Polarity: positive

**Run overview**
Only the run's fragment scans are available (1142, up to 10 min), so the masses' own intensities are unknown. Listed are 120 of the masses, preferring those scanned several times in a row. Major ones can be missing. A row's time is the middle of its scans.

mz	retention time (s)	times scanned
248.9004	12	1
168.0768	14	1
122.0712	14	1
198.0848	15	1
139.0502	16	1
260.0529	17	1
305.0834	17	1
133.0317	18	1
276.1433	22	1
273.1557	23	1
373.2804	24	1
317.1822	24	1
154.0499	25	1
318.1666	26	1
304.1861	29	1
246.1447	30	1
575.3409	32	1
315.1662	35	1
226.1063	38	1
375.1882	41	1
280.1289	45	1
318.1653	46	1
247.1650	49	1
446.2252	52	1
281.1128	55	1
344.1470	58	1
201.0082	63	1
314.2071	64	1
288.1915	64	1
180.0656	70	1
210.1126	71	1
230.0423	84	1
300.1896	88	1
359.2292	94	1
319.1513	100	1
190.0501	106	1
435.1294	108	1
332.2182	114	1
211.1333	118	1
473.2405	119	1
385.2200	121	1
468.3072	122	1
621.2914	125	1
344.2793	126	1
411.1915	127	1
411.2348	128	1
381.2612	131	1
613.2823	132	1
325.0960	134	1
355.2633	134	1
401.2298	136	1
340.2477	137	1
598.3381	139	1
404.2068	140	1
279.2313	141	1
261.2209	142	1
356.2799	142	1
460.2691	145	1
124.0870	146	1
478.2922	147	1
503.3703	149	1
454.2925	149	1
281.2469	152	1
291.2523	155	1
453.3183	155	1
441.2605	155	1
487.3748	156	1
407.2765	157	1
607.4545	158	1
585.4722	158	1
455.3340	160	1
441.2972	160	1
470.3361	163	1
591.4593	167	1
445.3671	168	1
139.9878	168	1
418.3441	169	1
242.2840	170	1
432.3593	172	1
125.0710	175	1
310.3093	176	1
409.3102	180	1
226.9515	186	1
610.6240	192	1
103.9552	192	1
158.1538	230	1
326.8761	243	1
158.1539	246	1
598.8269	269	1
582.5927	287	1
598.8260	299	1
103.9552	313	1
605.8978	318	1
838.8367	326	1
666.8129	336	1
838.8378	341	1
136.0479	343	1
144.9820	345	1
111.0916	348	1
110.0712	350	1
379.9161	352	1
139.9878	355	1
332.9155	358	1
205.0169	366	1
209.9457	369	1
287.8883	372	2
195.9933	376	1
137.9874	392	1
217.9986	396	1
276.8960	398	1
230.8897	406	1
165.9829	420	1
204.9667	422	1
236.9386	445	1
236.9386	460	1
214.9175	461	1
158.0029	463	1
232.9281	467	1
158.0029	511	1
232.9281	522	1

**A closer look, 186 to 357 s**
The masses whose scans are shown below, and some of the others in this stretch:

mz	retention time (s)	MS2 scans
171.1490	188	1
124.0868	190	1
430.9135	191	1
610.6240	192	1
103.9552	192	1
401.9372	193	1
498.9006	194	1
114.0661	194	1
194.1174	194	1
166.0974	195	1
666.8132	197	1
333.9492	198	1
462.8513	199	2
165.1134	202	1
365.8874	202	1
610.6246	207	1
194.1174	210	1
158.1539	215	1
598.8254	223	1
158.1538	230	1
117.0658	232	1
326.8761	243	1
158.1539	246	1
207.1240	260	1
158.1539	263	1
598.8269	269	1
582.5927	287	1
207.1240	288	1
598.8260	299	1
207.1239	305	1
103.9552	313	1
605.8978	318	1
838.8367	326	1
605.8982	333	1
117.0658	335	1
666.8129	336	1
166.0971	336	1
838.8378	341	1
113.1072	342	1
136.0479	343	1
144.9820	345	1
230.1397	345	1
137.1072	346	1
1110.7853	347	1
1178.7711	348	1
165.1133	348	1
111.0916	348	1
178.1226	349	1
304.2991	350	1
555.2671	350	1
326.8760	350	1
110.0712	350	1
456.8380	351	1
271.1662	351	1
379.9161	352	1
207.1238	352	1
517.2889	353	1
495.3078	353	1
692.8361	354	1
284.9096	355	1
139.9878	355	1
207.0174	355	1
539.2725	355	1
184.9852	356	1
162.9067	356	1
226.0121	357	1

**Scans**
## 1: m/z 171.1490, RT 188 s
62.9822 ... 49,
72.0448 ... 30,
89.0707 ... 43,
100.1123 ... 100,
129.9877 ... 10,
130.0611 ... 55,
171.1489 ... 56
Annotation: Ion C9H19N2O+, likely [M+H]+ of C9H18N2O; structure open.
Peak formulas, by exact mass: 171.1489 precursor | 100.1123 C6H14N+ (C3H5NO lost) | 89.0707 C3H9N2O+ (C6H10 lost) | 72.0448 C3H6NO+ (C6H13N lost)

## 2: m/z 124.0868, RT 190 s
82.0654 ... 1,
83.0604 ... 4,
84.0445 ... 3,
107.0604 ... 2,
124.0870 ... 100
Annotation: The ion is C6H10N3+.
Peak formulas, by exact mass: 124.0870 precursor | 107.0604 C6H7N2+ (NH3 lost) | 83.0604 C4H7N2+ (C2H3N lost) | 82.0654 C5H8N+ (CH2N2 lost)

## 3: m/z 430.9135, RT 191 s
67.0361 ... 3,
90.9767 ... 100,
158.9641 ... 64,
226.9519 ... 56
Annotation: Reads as salt cluster ion.

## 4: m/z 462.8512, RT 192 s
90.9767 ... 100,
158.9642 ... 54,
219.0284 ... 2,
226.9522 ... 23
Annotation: Likely salt cluster ion: C4H8O10Cl2Na6K+.

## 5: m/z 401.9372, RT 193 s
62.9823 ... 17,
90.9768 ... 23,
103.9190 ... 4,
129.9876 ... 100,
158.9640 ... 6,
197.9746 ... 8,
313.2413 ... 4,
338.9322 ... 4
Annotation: Reads as inorganic or metal-containing ion.

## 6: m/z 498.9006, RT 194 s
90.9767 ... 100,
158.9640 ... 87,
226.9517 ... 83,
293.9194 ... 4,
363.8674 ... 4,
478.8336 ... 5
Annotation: Reads as salt cluster ion.

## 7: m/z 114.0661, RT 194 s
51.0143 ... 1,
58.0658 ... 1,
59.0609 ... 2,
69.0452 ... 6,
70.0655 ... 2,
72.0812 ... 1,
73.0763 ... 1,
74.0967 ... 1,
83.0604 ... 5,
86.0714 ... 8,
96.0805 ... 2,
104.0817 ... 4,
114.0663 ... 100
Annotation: Ion C4H8N3O+, likely [M+H]+ of C4H7N3O; structure open.
Peak formulas, by exact mass: 114.0663 precursor | 86.0714 C3H8N3+ (CO lost) | 69.0452 C3H5N2+ (CH3NO lost) | 59.0609 C2H7N2+ (C2HNO lost) | 58.0658 C3H8N+ (CN2O lost)
Possible structures (probability): Creatinine, CN1CC(=O)NC1=N as [M+H]+: 0.35 | Creatine, CN(CC(=O)O)C(=N)N as [M+H-H2O]+: 0.05 | not listed: 0.60

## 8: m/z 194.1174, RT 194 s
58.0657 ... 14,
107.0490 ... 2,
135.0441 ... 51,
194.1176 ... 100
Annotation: [M]+ of C11H16NO2; best candidate, uncertain: (4-carboxyphenyl)methyl-trimethylazanium, C[N+](C)(C)Cc1ccc(C(=O)O)cc1.
Peak formulas, by exact mass: 194.1176 precursor | 135.0441 C8H7O2+ (C3H9N lost) | 58.0657 C3H8N+
Possible structures for C11H16NO2 [M]+ (probability): (4-carboxyphenyl)methyl-trimethylazanium, C[N+](C)(C)Cc1ccc(C(=O)O)cc1: 0.58 | (3-carboxyphenyl)methyl-trimethylazanium, C[N+](C)(C)Cc1cccc(C(=O)O)c1: 0.06 | not listed: 0.36

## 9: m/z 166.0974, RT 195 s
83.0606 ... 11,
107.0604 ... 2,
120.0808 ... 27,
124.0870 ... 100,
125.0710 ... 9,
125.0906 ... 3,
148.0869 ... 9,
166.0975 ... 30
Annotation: Ion C8H12N3O+, likely [M+H]+ of C8H11N3O; structure open.
Peak formulas, by exact mass: 166.0975 precursor | 148.0869 C8H10N3+ (H2O lost) | 125.0710 C6H9N2O+ (C2H3N lost) | 124.0870 C6H10N3+ (C2H2O lost) | 83.0606 C4H7N2+ (C4H5NO lost)

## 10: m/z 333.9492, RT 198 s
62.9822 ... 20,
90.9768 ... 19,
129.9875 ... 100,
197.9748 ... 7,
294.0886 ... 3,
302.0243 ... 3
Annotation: Reads as inorganic or metal-containing ion.

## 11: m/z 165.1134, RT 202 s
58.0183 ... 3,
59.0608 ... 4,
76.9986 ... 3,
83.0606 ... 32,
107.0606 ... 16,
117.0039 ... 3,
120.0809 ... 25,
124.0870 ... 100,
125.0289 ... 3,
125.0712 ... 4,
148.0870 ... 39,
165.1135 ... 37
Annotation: The ion is C8H13N4+.
Peak formulas, by exact mass: 165.1135 precursor | 148.0870 C8H10N3+ (NH3 lost) | 124.0870 C6H10N3+ (C2H3N lost) | 107.0606 C6H7N2+ (C2H6N2 lost) | 83.0606 C4H7N2+ (C4H6N2 lost) | 59.0608 C2H7N2+

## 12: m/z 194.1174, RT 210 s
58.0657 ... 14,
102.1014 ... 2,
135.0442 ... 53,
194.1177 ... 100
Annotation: Ion C11H16NO2+, likely [M+H]+ of C11H15NO2; structure open.
Peak formulas, by exact mass: 194.1177 precursor | 135.0442 C8H7O2+ (C3H9N lost) | 58.0657 C3H8N+
Possible structures for C11H15NO2 [M+H]+ (probability): 1,3-Benzodioxolylbutanamine, CCC(N)Cc1ccc2c(c1)OCO2: 0.12 | CNC(C)Cc1cccc(C(=O)O)c1 (in silico): 0.07 | 3-[[ethyl(methyl)amino]methyl]benzoic acid, CCN(C)Cc1cccc(C(=O)O)c1: 0.06 | not listed: 0.75

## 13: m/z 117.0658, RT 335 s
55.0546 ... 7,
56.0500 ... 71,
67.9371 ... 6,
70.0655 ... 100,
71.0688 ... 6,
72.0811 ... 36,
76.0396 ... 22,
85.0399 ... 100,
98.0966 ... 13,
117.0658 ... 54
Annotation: Ion C4H9N2O2+, likely [M+H]+ of C4H8N2O2; structure open.
Peak formulas, by exact mass: 117.0658 precursor | 85.0399 C3H5N2O+ (CH4O lost) | 76.0396 C2H6NO2+ (C2H3N lost) | 56.0500 C3H6N+ (CH3NO2 lost)

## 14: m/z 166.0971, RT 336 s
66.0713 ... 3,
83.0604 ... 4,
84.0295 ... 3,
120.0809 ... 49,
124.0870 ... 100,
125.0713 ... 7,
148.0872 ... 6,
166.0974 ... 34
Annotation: Ion C8H12N3O+, likely [M+H]+ of C8H11N3O; structure open.
Peak formulas, by exact mass: 166.0974 precursor | 148.0872 C8H10N3+ (H2O lost) | 125.0713 C6H9N2O+ (C2H3N lost) | 124.0870 C6H10N3+ (C2H2O lost)

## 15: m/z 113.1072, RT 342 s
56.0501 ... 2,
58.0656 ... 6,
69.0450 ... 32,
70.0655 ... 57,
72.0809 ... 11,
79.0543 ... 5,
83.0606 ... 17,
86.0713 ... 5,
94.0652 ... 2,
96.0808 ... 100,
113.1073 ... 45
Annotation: Ion C6H13N2+, likely [M+H]+ of C6H12N2; structure open.
Peak formulas, by exact mass: 113.1073 precursor | 96.0808 C6H10N+ (NH3 lost) | 83.0606 C4H7N2+ (C2H6 lost) | 72.0809 C4H10N+ (C2H3N lost) | 70.0655 C4H8N+ (C2H5N lost) | 69.0450 C3H5N2+ (C3H8 lost) | 58.0656 C3H8N+ (C3H5N lost)
Possible structures for C6H12N2 [M+H]+ (probability): 2,4,5-trimethyl-2,3-dihydro-1H-imidazole, CC1=C(C)NC(C)N1: 0.06 | 5,6-dimethyl-1,2,3,6-tetrahydropyrazine, CC1=NCCNC1C: 0.06 | not listed: 0.88

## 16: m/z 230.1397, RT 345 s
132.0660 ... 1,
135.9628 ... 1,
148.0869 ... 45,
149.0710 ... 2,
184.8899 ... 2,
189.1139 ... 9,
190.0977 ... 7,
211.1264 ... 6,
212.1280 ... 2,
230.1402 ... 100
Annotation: Ion C12H16N5+, likely [M+H]+ of C12H15N5; structure open.
Peak formulas, by exact mass: 230.1402 precursor | 189.1139 C10H13N4+ (C2H3N lost) | 148.0869 C8H10N3+ (C4H6N2 lost)
Possible structures for C12H15N5 [M+H]+ (probability): Cc1cc(Nc2cc(C)nc(C)n2)nc(C)n1: 0.19 | Cc1cc(Nc2nc(C)cc(C)n2)nc(C)n1 (in silico): 0.06 | Cc1cc(C)nc(Nc2nc(C)cc(C)n2)n1: 0.05 | Cc1cc(C)nc(Cc2nc(C)nc(C)n2)n1: 0.03 | not listed: 0.67

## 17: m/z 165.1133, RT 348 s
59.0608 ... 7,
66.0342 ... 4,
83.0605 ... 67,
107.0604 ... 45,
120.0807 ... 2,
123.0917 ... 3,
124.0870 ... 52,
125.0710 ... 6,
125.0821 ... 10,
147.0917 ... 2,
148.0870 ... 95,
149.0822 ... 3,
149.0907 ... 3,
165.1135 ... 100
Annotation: The ion is C8H13N4+.
Peak formulas, by exact mass: 165.1135 precursor | 148.0870 C8H10N3+ (NH3 lost) | 125.0821 C5H9N4+ (C3H4 lost) | 124.0870 C6H10N3+ (C2H3N lost) | 107.0604 C6H7N2+ (C2H6N2 lost) | 83.0605 C4H7N2+ (C4H6N2 lost) | 66.0342 C4H4N+ (C4H9N3 lost) | 59.0608 C2H7N2+

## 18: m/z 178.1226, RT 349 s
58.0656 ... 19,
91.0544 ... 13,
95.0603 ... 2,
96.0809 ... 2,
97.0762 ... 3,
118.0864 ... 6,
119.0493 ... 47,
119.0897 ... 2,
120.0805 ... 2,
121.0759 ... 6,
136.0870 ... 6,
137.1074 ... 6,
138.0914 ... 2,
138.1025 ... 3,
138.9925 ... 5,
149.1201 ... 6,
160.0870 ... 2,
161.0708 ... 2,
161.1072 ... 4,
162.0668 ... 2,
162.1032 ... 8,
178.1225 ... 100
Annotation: The ion is C11H16NO+.
Peak formulas, by exact mass: 178.1225 precursor | 162.1032 C11H14O+• | 149.1201 C10H15N+• | 138.0914 C8H12NO+ (C3H4 lost) | 119.0493 C8H7O+ (C3H9N lost) | 91.0544 C7H7+ (C4H9NO lost) | 58.0656 C3H8N+
Possible structures for C11H16NO [M]+ (probability): (2-formylphenyl)methyl-trimethylazanium, C[N+](C)(C)Cc1ccccc1C=O: 0.08 | (3-formylphenyl)methyl-trimethylazanium, C[N+](C)(C)Cc1cccc(C=O)c1: 0.05 | not listed: 0.87

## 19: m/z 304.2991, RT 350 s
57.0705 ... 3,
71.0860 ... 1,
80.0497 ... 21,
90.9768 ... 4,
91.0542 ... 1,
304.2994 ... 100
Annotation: [M]+ of C21H38N: Cetylpyridinium, CCCCCCCCCCCCCCCC[n+]1ccccc1, or an isomer much like it.
Peak formulas, by exact mass: 304.2994 precursor | 91.0542 C7H7+ | 80.0497 C5H6N+ | 71.0860 C5H11+ | 57.0705 C4H9+

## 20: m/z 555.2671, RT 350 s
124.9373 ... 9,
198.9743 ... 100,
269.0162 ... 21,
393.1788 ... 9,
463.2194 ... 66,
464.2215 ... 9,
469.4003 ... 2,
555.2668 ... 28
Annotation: Candidate ion formulas, none certain: C28H40N2NaO8+ 0.26.

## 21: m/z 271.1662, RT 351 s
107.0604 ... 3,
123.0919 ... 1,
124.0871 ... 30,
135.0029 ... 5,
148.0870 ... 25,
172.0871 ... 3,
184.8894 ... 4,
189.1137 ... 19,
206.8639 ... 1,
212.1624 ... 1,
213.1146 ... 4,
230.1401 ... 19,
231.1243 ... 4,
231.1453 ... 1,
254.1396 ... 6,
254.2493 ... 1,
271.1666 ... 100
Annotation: Best ion formula, uncertain: C14H19N6+.
Peak formulas, by exact mass: 271.1666 precursor | 254.1396 C14H16N5+ (NH3 lost) | 230.1401 C12H16N5+ (C2H3N lost) | 213.1146 C12H13N4+ (C2H6N2 lost) | 189.1137 C10H13N4+ (C4H6N2 lost) | 172.0871 C10H10N3+ (C4H9N3 lost) | 148.0870 C8H10N3+ | 124.0871 C6H10N3+ | 107.0604 C6H7N2+

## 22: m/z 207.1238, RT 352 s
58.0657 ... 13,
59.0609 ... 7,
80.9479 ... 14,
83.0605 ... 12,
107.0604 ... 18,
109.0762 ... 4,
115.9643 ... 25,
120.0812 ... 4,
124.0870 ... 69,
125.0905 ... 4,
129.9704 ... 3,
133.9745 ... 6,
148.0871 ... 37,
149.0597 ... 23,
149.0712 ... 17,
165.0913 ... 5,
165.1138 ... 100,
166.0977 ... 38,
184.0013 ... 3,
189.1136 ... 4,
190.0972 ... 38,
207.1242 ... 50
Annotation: The ion is C10H15N4O+.
Peak formulas, by exact mass: 207.1242 precursor | 190.0972 C10H12N3O+ (NH3 lost) | 166.0977 C8H12N3O+ (C2H3N lost) | 165.1138 C8H13N4+ (C2H2O lost) | 149.0712 C8H9N2O+ (C2H6N2 lost) | 148.0871 C8H10N3+ (C2H5NO lost) | 124.0870 C6H10N3+ (C4H5NO lost) | 107.0604 C6H7N2+ | 83.0605 C4H7N2+ | 59.0609 C2H7N2+ | 58.0657 C3H8N+

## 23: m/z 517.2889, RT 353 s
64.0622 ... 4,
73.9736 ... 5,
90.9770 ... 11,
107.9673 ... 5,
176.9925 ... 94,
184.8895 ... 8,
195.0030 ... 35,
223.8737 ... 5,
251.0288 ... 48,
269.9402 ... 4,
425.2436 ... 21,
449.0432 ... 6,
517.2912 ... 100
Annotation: A weak lead: LPG O-18:2, C24H47O8P, [M+Na]+.
Peak formulas, by exact mass: 517.2912 precursor | 251.0288 C6H13NaO7P+ | 195.0030 C3H9NaO6P+ | 176.9925 C3H7NaO5P+

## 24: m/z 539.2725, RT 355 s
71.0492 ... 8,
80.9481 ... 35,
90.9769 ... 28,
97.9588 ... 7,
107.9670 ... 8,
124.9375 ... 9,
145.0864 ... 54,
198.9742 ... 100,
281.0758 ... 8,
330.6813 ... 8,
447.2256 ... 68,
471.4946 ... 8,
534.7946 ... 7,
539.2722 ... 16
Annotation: Appears at about the same time as scan 23, and together they fit one molecule, C24H47O8P, as [M+Na]+ there and [M+2Na-H]+ here. Without that clue: Low-mass fragments fit 145.0864 C7H13O3+, 71.0492 C4H7O+.

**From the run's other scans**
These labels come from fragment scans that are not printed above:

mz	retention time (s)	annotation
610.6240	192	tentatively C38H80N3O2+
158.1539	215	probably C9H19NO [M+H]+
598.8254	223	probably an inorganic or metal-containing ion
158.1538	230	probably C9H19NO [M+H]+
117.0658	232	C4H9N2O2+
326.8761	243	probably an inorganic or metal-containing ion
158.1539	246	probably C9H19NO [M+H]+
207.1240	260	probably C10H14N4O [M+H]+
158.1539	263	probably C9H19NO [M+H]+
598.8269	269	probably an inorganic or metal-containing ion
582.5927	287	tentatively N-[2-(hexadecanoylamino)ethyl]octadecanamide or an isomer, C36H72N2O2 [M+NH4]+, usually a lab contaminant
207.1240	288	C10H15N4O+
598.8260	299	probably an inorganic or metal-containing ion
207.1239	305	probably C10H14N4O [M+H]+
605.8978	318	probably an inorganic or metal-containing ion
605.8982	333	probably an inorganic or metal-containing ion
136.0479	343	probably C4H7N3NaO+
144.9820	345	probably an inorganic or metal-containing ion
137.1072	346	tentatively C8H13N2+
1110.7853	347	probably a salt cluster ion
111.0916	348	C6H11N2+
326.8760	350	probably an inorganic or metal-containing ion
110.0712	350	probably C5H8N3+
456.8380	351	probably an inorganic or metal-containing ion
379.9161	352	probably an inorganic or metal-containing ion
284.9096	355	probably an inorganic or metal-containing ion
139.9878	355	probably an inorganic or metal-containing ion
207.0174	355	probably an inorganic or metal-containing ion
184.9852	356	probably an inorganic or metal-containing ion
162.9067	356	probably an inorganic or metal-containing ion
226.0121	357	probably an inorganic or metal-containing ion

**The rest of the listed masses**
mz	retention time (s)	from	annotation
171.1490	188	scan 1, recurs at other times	probably C9H18N2O [M+H]+ (perhaps background, or a peak's tail)
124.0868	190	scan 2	C6H10N3+
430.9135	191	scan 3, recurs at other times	probably a salt cluster ion (perhaps background, or a peak's tail)
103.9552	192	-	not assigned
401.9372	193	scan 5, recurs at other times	probably an inorganic or metal-containing ion (perhaps background, or a peak's tail)
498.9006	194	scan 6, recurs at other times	probably a salt cluster ion (perhaps background, or a peak's tail)
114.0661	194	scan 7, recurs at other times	probably C4H7N3O [M+H]+ (perhaps background, or a peak's tail)
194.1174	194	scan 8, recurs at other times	tentatively (4-carboxyphenyl)methyl-trimethylazanium, C11H16NO2 [M]+, usually a lab contaminant (perhaps background, or a peak's tail)
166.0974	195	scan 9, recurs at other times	probably C8H11N3O [M+H]+ (perhaps background, or a peak's tail)
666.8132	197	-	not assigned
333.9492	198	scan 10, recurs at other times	probably an inorganic or metal-containing ion (perhaps background, or a peak's tail)
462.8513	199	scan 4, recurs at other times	probably a salt cluster ion (perhaps background, or a peak's tail)
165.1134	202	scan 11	C8H13N4+
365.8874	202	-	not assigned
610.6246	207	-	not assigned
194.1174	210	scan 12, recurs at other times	probably C11H15NO2 [M+H]+ (perhaps background, or a peak's tail)
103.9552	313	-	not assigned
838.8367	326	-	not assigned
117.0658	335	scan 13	probably C4H8N2O2 [M+H]+
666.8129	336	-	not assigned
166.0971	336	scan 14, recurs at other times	probably C8H11N3O [M+H]+ (perhaps background, or a peak's tail)
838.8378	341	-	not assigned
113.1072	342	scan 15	probably C6H12N2 [M+H]+
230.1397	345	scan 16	probably C12H15N5 [M+H]+
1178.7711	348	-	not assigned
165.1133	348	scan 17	C8H13N4+
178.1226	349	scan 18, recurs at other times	C11H16NO+ (perhaps background, or a peak's tail)
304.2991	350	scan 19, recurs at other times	Cetylpyridinium or an isomer, C21H38N [M]+, usually a lab contaminant (perhaps background, or a peak's tail)
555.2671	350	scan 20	not assigned
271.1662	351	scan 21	tentatively C14H19N6+
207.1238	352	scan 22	C10H15N4O+
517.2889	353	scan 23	tentatively LPG O-18:2, C24H47O8P [M+Na]+
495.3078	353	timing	probably [M+H]+ of the molecule that gives 517.2889 (tentatively LPG O-18:2)
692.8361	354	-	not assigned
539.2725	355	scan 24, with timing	probably [M+2Na-H]+ of the molecule that gives 517.2889 (tentatively LPG O-18:2)

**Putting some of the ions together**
- At 353 s, 3 masses probably come from one molecule, tentatively LPG O-18:2 (C24H47O8P): 517.2889 [M+Na]+, 495.3078 [M+H]+ and 539.2725 [M+2Na-H]+.